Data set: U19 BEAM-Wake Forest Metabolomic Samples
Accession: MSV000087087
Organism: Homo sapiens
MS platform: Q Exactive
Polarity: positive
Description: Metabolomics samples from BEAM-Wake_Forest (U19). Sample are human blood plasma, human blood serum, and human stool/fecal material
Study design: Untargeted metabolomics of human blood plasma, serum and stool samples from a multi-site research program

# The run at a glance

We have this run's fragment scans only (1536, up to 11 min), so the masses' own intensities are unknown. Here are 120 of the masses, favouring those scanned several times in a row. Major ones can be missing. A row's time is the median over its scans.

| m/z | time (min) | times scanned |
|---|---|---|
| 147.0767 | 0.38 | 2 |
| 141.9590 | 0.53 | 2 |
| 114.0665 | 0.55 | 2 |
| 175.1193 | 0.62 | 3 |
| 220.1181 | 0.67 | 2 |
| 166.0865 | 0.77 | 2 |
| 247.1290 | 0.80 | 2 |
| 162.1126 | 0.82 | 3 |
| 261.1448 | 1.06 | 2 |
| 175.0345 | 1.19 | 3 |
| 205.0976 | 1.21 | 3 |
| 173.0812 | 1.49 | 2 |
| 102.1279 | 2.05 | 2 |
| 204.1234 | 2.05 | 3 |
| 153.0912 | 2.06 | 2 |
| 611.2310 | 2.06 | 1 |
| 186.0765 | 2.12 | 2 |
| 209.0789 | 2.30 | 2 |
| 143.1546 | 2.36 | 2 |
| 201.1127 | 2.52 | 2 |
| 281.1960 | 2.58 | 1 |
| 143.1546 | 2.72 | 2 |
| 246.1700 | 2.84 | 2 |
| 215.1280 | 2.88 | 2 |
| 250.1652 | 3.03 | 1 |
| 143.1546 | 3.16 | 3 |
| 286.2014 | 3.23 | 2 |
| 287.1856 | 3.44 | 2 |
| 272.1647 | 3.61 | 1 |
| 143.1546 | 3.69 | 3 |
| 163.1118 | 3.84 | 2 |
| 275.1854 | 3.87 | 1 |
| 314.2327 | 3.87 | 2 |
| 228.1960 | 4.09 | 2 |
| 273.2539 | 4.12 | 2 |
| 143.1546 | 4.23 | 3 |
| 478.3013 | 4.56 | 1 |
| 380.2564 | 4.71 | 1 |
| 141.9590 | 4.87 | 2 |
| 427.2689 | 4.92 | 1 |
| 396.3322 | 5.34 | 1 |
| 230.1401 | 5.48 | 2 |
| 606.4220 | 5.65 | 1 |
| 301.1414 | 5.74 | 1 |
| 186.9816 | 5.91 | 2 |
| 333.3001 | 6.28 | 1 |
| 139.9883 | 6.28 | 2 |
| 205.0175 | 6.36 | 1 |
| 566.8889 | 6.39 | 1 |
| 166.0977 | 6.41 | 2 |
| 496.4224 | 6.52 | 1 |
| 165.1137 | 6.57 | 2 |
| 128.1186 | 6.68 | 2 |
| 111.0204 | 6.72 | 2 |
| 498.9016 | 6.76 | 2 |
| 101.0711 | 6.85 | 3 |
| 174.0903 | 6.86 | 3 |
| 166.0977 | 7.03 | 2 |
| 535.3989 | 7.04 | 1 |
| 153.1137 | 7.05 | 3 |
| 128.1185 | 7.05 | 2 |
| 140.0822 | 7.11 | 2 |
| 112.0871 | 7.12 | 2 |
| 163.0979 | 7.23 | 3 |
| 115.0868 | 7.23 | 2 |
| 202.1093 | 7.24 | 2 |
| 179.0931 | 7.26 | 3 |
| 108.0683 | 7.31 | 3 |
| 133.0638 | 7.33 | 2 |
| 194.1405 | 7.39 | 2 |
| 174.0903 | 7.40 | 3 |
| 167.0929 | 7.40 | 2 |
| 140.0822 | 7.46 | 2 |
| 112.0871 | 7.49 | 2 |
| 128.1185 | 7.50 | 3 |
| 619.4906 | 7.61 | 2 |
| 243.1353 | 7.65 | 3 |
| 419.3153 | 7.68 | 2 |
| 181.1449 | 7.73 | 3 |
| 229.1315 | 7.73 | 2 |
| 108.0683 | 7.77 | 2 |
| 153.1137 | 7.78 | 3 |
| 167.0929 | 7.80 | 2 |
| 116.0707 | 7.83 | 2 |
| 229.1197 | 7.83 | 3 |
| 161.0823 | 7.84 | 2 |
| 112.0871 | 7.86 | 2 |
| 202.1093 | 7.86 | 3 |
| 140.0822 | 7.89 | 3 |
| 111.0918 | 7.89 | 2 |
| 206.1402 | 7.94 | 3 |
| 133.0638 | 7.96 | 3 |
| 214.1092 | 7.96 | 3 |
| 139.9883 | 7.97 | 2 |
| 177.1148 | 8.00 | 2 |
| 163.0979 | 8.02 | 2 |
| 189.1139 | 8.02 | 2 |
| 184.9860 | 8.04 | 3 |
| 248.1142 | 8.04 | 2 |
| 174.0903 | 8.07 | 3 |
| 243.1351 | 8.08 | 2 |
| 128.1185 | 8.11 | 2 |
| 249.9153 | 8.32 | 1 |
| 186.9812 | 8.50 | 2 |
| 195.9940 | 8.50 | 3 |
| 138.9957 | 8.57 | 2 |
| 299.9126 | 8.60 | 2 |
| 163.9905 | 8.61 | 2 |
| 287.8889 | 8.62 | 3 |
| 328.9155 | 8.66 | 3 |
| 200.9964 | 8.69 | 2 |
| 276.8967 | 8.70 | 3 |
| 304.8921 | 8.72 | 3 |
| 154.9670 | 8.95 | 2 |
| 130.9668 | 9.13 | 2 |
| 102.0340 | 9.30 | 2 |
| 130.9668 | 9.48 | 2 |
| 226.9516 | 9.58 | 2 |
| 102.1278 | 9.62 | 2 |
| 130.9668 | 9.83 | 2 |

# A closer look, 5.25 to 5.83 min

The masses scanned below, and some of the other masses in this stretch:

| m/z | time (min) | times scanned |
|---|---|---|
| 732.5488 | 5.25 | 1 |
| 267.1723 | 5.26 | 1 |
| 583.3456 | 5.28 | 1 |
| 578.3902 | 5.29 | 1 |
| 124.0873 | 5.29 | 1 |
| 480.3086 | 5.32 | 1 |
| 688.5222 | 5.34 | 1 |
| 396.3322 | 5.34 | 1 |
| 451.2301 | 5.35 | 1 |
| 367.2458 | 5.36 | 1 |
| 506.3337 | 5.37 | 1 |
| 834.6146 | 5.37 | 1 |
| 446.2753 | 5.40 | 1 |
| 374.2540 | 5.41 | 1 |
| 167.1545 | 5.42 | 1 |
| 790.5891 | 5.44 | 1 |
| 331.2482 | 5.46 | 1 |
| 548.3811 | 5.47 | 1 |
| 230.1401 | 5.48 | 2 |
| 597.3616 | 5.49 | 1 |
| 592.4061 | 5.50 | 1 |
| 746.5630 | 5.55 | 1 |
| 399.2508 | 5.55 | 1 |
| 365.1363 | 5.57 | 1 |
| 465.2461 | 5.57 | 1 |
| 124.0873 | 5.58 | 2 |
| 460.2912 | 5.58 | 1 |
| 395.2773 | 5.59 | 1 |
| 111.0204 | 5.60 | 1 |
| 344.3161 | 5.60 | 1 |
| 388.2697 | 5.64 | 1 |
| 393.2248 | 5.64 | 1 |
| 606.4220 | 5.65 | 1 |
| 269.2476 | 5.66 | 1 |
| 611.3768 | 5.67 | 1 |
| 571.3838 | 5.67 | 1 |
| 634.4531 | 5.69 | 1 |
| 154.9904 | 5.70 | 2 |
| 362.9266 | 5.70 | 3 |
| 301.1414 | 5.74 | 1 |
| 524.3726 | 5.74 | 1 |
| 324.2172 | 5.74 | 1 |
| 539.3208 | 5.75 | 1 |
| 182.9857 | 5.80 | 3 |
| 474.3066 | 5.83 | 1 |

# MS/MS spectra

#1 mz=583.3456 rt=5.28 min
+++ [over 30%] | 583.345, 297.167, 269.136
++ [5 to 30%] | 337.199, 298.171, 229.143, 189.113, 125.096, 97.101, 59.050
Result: Likely formula C29H52O10 ([M+Na]+, ion C29H52NaO10+).
Peaks: 59.050 C3H7O+ | 97.101 C7H13+ | 125.096 C8H13O+ | 189.113 C9H17O4+ | 229.143 C12H21O4+ | 269.136 C12H22NaO5+ | 297.167 C14H26NaO5+ | 337.199 C17H30NaO5+ | 583.345 precursor

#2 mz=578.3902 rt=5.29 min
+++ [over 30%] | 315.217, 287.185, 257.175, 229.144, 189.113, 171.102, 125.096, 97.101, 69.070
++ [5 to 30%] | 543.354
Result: Comes out with scan 1, and the two masses fit one molecule, C29H52O10, as [M+Na]+ there and [M+NH4]+ here. The ion is then C29H56NO10+.
Peaks: 69.070 C5H9+ | 97.101 C7H13+ | 125.096 C8H13O+ | 171.102 C9H15O3+ | 189.113 C9H17O4+ | 229.144 C12H21O4+ | 257.175 C14H25O4+ | 287.185 C15H27O5+ | 315.217 C17H31O5+ | 543.354 C29H51O9+ (loss of H2O + NH3)

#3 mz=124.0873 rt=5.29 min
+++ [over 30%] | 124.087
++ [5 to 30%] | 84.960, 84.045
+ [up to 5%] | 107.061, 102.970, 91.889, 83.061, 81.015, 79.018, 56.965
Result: Ion formula probably C6H10N3+.

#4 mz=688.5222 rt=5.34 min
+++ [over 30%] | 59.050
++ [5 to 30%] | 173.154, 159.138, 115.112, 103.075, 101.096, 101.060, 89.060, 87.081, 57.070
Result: Likely formula C34H70O12 ([M+NH4]+, ion C34H74NO12+).
Peaks: 57.070 C4H9+ | 59.050 C3H7O+ | 87.081 C5H11O+ | 89.060 C4H9O2+ | 101.060 C5H9O2+ | 101.096 C6H13O+ | 103.075 C5H11O2+ | 115.112 C7H15O+ | 159.138 C9H19O2+ | 173.154 C10H21O2+

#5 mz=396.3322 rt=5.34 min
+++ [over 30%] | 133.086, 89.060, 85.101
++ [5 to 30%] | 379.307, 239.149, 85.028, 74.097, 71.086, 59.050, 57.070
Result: Likely formula C20H42O6 ([M+NH4]+, ion C20H46NO6+).
Structure candidates for C20H42O6 [M+NH4]+, most likely first: 0.52 2-[2-[2-[2-(2-decoxyethoxy)ethoxy]ethoxy]ethoxy]ethanol, CCCCCCCCCCOCCOCCOCCOCCOCCO | 0.06 CCCCC(C)CCCCOCCOCCOCCOCCOCCO | 0.05 CCCCCCC(C)CCOCCOCCOCCOCCOCCO | 0.04 CC(C)CCCCCCCOCCOCCOCCOCCOCCO | 0.04 CCCCCC(C)CCCOCCOCCOCCOCCOCCO | 0.29 other
Peaks: 57.070 C4H9+ | 59.050 C3H7O+ | 71.086 C5H11+ | 85.028 C4H5O2+ | 85.101 C6H13+ | 89.060 C4H9O2+ | 133.086 C6H13O3+ | 239.149 C10H23O6+

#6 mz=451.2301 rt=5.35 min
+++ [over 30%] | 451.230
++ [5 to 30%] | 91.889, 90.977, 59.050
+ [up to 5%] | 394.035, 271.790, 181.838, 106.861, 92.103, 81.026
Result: Composition C22H36NaO8+; not identified further. This ion alone may not settle the call.

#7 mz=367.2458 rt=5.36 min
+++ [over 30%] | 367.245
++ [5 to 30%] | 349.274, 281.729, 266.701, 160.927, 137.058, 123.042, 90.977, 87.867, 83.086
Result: Ion formula probably C19H36NaO5+. This ion alone may not settle the call.

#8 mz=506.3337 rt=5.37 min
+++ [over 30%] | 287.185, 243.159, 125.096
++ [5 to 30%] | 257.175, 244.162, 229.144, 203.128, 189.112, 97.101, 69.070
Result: Ion formula probably C25H48NO9+. This scan alone may not settle the call.
Peaks: 69.070 C5H9+ | 97.101 C7H13+ | 125.096 C8H13O+ | 189.112 C9H17O4+ | 203.128 C10H19O4+ | 229.144 C12H21O4+ | 243.159 C13H23O4+ | 257.175 C14H25O4+ | 287.185 C15H27O5+

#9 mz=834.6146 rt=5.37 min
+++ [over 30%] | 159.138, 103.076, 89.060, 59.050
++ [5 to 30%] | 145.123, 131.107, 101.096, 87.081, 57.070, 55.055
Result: Likely formula C41H84O15 ([M+NH4]+, ion C41H88NO15+).
Peaks: 55.055 C4H7+ | 57.070 C4H9+ | 59.050 C3H7O+ | 87.081 C5H11O+ | 89.060 C4H9O2+ | 101.096 C6H13O+ | 103.076 C5H11O2+ | 131.107 C7H15O2+ | 145.123 C8H17O2+ | 159.138 C9H19O2+

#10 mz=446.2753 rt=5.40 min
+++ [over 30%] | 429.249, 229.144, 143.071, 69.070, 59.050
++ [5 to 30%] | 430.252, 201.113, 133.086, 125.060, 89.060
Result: Likely formula C22H36O8 ([M+NH4]+, ion C22H40NO8+).
Peaks: 59.050 C3H7O+ | 69.070 C5H9+ | 89.060 C4H9O2+ | 125.060 C7H9O2+ | 133.086 C6H13O3+ | 143.071 C7H11O3+ | 201.113 C10H17O4+ | 229.144 C12H21O4+ | 429.249 C22H37O8+ (loss of NH3)

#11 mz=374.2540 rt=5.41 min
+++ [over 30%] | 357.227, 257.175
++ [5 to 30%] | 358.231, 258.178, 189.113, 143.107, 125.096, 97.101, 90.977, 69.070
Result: Likely formula C19H32O6 ([M+NH4]+, ion C19H36NO6+).
Peaks: 69.070 C5H9+ | 97.101 C7H13+ | 125.096 C8H13O+ | 143.107 C8H15O2+ | 189.113 C9H17O4+ | 257.175 C14H25O4+ | 357.227 C19H33O6+ (loss of NH3)

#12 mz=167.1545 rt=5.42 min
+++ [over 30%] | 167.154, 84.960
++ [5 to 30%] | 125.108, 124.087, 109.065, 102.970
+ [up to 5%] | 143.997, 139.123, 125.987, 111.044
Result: Ion formula probably C10H19N2+. This spectrum alone may not be enough to confirm it. Some main peaks are unassigned, so the spectrum may be mixed.

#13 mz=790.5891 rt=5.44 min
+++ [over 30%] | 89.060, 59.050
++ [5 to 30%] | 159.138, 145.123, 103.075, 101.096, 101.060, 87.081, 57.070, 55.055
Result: Likely formula C39H80O14 ([M+NH4]+, ion C39H84NO14+). Likely class: Organooxygen compounds.
Peaks: 55.055 C4H7+ | 57.070 C4H9+ | 59.050 C3H7O+ | 87.081 C5H11O+ | 89.060 C4H9O2+ | 101.060 C5H9O2+ | 101.096 C6H13O+ | 103.075 C5H11O2+ | 145.123 C8H17O2+ | 159.138 C9H19O2+

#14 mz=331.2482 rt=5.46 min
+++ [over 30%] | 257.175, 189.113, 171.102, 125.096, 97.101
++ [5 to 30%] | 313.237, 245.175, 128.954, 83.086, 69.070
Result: Tentatively 1-O-butyl 12-O-(2-hydroxyethyl) dodecanedioate, CCCCOC(=O)CCCCCCCCCCC(=O)OCCO or a related isomer (C18H34O5, [M+H]+).
Peaks: 69.070 C5H9+ | 83.086 C6H11+ | 97.101 C7H13+ | 125.096 C8H13O+ | 171.102 C9H15O3+ | 189.113 C9H17O4+ | 245.175 C13H25O4+ (loss of C5H10O) | 257.175 C14H25O4+ (loss of C4H10O) | 313.237 C18H33O4+ (loss of H2O)

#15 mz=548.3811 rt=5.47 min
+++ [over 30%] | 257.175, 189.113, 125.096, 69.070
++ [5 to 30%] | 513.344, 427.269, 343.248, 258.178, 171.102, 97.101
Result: Likely formula C28H50O9 ([M+NH4]+, ion C28H54NO9+).
Peaks: 69.070 C5H9+ | 97.101 C7H13+ | 125.096 C8H13O+ | 171.102 C9H15O3+ | 189.113 C9H17O4+ | 257.175 C14H25O4+ | 343.248 C19H35O5+ | 513.344 C28H49O8+ (loss of H2O + NH3)

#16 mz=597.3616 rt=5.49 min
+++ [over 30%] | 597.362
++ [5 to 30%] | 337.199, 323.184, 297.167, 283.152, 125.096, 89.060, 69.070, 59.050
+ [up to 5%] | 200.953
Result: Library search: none. No confident formula. Small ions: 125.096 C8H13O+, 89.060 C4H9O2+, 69.070 C5H9+, 59.050 C3H7O+. Possible markers: 89.060 (polyethylene glycol unit).

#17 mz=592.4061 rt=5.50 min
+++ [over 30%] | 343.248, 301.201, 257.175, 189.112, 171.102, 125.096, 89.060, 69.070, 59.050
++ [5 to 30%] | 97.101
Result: Ion formula probably C30H58NO10+.
Peaks: 59.050 C3H7O+ | 69.070 C5H9+ | 89.060 C4H9O2+ | 97.101 C7H13+ | 125.096 C8H13O+ | 171.102 C9H15O3+ | 189.112 C9H17O4+ | 257.175 C14H25O4+ | 301.201 C16H29O5+ | 343.248 C19H35O5+

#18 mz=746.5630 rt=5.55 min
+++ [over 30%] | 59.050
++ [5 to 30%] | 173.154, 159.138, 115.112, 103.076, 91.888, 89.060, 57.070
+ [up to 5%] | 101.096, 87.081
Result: Ion formula probably C37H80NO13+.
Peaks: 57.070 C4H9+ | 59.050 C3H7O+ | 87.081 C5H11O+ | 89.060 C4H9O2+ | 101.096 C6H13O+ | 103.076 C5H11O2+ | 115.112 C7H15O+ | 159.138 C9H19O2+ | 173.154 C10H21O2+

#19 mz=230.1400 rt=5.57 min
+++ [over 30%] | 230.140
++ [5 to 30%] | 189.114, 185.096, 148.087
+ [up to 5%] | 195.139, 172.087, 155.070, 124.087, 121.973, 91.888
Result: Ion formula probably C12H16N5+. This scan alone may not settle the call.

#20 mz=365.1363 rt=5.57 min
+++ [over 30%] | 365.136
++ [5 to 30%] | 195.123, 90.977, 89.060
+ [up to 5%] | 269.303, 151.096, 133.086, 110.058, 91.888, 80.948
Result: Composition C20H22NaO5+; not identified further. This scan alone may not settle the call.

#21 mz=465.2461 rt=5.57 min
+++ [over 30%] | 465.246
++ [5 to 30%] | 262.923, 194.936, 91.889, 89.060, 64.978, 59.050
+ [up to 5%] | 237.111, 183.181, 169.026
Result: Composition C23H38NaO8+; not identified further. This ion alone may not settle the call.

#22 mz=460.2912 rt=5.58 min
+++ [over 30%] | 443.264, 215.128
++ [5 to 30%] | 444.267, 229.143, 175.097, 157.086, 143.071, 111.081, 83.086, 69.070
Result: Likely formula C23H38O8 ([M+NH4]+, ion C23H42NO8+).
Peaks: 69.070 C5H9+ | 83.086 C6H11+ | 111.081 C7H11O+ | 143.071 C7H11O3+ | 157.086 C8H13O3+ | 175.097 C8H15O4+ | 215.128 C11H19O4+ | 229.143 C12H21O4+ | 443.264 C23H39O8+ (loss of NH3)

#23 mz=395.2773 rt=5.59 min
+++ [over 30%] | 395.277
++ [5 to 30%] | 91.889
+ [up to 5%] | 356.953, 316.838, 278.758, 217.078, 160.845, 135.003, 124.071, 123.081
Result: Composition C21H40NaO5+; not identified further. This ion alone may not settle the call.

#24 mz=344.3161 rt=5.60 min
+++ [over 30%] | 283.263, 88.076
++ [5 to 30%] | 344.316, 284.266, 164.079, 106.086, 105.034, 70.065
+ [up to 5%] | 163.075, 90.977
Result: Tentatively N,N-bis(2-hydroxyethyl)hexadecanamide, CCCCCCCCCCCCCCCC(=O)N(CCO)CCO or a related isomer (C20H41NO3, [M+H]+). Likely class: Fatty Acyls.
Peaks: 70.065 C4H8N+ | 88.076 C4H10NO+ | 106.086 C4H12NO2+ | 283.263 C18H35O2+ (loss of C2H7NO) | 344.316 precursor

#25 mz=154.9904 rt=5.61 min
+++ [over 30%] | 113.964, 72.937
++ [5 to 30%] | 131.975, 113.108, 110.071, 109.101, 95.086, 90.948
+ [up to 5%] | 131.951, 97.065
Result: Likely inorganic or metal-containing ion.

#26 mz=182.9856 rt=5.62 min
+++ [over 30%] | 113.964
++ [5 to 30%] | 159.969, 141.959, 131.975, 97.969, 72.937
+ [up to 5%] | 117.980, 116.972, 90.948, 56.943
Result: Likely inorganic or metal-containing ion.

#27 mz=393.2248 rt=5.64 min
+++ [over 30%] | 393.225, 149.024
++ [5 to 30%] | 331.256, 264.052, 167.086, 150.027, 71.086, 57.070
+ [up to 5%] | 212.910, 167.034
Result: Likely formula C20H34O6 ([M+Na]+, ion C20H34NaO6+). This ion alone may not settle the call.
Peaks: 57.070 C4H9+ | 71.086 C5H11+ | 149.024 C8H5O3+ | 167.034 C8H7O4+ | 167.086 C13H11+ | 393.225 precursor

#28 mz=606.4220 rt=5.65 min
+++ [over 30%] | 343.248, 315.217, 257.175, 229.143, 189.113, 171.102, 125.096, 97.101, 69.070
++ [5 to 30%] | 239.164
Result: Likely formula C31H56O10 ([M+NH4]+, ion C31H60NO10+).
Peaks: 69.070 C5H9+ | 97.101 C7H13+ | 125.096 C8H13O+ | 171.102 C9H15O3+ | 189.113 C9H17O4+ | 229.143 C12H21O4+ | 239.164 C14H23O3+ | 257.175 C14H25O4+ | 315.217 C17H31O5+ | 343.248 C19H35O5+

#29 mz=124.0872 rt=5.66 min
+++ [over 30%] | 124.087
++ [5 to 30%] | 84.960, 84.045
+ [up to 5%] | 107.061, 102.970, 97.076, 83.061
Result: Ion formula probably C6H10N3+.

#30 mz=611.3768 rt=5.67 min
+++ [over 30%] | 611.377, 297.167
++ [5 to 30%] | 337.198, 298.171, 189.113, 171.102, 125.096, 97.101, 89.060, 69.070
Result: Elutes with scan 28, and the two masses fit one molecule, C31H56O10, as [M+NH4]+ there and [M+Na]+ here. The ion is then C31H56NaO10+.
Peaks: 69.070 C5H9+ | 89.060 C4H9O2+ | 97.101 C7H13+ | 125.096 C8H13O+ | 171.102 C9H15O3+ | 189.113 C9H17O4+ | 297.167 C14H26NaO5+ | 337.198 C17H30NaO5+ | 611.377 precursor

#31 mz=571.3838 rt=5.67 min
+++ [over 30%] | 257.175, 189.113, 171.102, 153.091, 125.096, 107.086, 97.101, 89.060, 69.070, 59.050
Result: Appears at about the same time as scan 28, and together they fit one molecule, C31H56O10, as [M+NH4]+ there and [M+H-H2O]+ here. Going by this scan only: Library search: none. Formula candidates: C31H55O9+ 0.73. The first would be C31H54O9 as [M+H]+. Under C31H55O9+: fragments: 257.175 C14H25O4+, 189.113 C9H17O4+, 171.102 C9H15O3+, 153.091 C9H13O2+, 125.096 C8H13O+, 107.086 C8H11+, 97.101 C7H13+, 69.070 C5H9+, 59.050 C3H7O+.

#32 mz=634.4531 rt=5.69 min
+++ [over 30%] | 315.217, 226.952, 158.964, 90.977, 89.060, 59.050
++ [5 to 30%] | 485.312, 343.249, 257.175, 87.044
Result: Likely formula C33H60O10 ([M+NH4]+, ion C33H64NO10+).
Peaks: 59.050 C3H7O+ | 87.044 C4H7O2+ | 89.060 C4H9O2+ | 257.175 C14H25O4+ | 315.217 C17H31O5+ | 343.249 C19H35O5+

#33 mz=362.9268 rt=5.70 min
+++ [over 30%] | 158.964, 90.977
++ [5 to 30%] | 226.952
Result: Likely salt cluster ion.

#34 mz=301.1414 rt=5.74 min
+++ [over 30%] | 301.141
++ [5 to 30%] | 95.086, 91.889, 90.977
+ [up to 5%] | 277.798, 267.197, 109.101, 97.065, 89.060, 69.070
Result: Ion formula probably C16H22NaO4+. This scan alone may not settle the call.

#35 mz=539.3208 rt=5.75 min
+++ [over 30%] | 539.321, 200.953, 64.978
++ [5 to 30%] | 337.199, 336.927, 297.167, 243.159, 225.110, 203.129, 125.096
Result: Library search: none. No confident formula. Small ions: 125.096 C8H13O+.

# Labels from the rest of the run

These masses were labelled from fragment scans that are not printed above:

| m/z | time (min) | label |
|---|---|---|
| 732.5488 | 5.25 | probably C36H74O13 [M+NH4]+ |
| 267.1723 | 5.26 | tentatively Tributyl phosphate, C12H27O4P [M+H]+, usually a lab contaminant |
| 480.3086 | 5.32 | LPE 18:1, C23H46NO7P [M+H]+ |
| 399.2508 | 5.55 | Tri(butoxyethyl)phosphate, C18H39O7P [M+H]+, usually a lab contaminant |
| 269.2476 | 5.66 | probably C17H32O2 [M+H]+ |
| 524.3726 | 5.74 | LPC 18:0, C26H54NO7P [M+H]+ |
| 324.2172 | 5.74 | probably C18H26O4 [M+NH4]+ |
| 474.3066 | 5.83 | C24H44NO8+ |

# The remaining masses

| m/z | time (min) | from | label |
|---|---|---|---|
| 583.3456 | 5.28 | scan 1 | probably C29H52O10 [M+Na]+ |
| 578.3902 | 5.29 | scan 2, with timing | probably [M+NH4]+ of the molecule that gives 583.3456 (C29H52O10) |
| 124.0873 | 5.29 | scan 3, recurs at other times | tentatively C6H10N3+ (perhaps background, or a peak's tail) |
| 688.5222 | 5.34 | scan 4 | probably C34H70O12 [M+NH4]+ |
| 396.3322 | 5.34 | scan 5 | probably C20H42O6 [M+NH4]+ |
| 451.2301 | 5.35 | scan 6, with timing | probably [M+Na]+ of the molecule that gives 446.2753 (C22H36O8) |
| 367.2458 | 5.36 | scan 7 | tentatively C19H36NaO5+ |
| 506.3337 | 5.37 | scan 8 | tentatively C25H48NO9+ |
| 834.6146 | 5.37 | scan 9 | probably C41H84O15 [M+NH4]+ |
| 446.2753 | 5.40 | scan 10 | probably C22H36O8 [M+NH4]+ |
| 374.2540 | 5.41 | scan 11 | probably C19H32O6 [M+NH4]+ |
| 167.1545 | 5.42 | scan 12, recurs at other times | tentatively C10H19N2+ (the spectrum may be mixed) (perhaps background, or a peak's tail) |
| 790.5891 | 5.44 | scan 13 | probably C39H80O14 [M+NH4]+ |
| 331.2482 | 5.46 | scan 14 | tentatively 1-O-butyl 12-O-(2-hydroxyethyl) dodecanedioate or an isomer, C18H34O5 [M+H]+ |
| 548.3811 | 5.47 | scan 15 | probably C28H50O9 [M+NH4]+ |
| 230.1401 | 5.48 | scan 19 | tentatively C12H16N5+ |
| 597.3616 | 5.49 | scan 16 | no label |
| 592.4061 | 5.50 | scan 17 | tentatively C30H58NO10+ |
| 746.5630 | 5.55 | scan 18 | tentatively C37H80NO13+ |
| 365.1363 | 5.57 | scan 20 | probably C20H22NaO5+ |
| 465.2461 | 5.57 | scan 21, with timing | probably [M+Na]+ of the molecule that gives 460.2912 (C23H38O8) |
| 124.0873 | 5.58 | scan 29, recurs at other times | tentatively C6H10N3+ (perhaps background, or a peak's tail) |
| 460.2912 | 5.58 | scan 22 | probably C23H38O8 [M+NH4]+ |
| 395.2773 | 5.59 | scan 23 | probably C21H40NaO5+ |
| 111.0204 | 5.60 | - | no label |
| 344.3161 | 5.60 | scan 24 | tentatively N,N-bis(2-hydroxyethyl)hexadecanamide or an isomer, C20H41NO3 [M+H]+, usually a lab contaminant |
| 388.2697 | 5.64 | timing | probably [M+NH4]+ of the molecule that gives 393.2248 (C20H34O6) |
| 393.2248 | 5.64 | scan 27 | probably C20H34O6 [M+Na]+ |
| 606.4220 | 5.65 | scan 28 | probably C31H56O10 [M+NH4]+ |
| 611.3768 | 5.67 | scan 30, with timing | probably [M+Na]+ of the molecule that gives 606.4220 (C31H56O10) |
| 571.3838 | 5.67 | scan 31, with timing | probably [M+H-H2O]+ of the molecule that gives 606.4220 (C31H56O10) |
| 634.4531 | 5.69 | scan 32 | probably C33H60O10 [M+NH4]+ |
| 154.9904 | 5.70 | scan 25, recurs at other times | probably an inorganic or metal-containing ion (perhaps background, or a peak's tail) |
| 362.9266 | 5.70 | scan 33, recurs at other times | probably a salt cluster ion (perhaps background, or a peak's tail) |
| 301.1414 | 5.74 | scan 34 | tentatively C16H22NaO4+ |
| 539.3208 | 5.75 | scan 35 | no label |
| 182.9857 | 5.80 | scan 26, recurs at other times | probably an inorganic or metal-containing ion (perhaps background, or a peak's tail) |

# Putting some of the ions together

- At 5.28 min, 2 masses probably come from one molecule, C29H52O10: 583.3456 [M+Na]+ and 578.3902 [M+NH4]+.
- At 5.40 min, 2 masses probably come from one molecule, C22H36O8: 446.2753 [M+NH4]+ and 451.2301 [M+Na]+.
- At 5.58 min, 2 masses probably come from one molecule, C23H38O8: 460.2912 [M+NH4]+ and 465.2461 [M+Na]+.
- At 5.64 min, 2 masses probably come from one molecule, C20H34O6: 393.2248 [M+Na]+ and 388.2697 [M+NH4]+.
- At 5.65 min, 3 masses probably come from one molecule, C31H56O10: 606.4220 [M+NH4]+, 611.3768 [M+Na]+ and 571.3838 [M+H-H2O]+.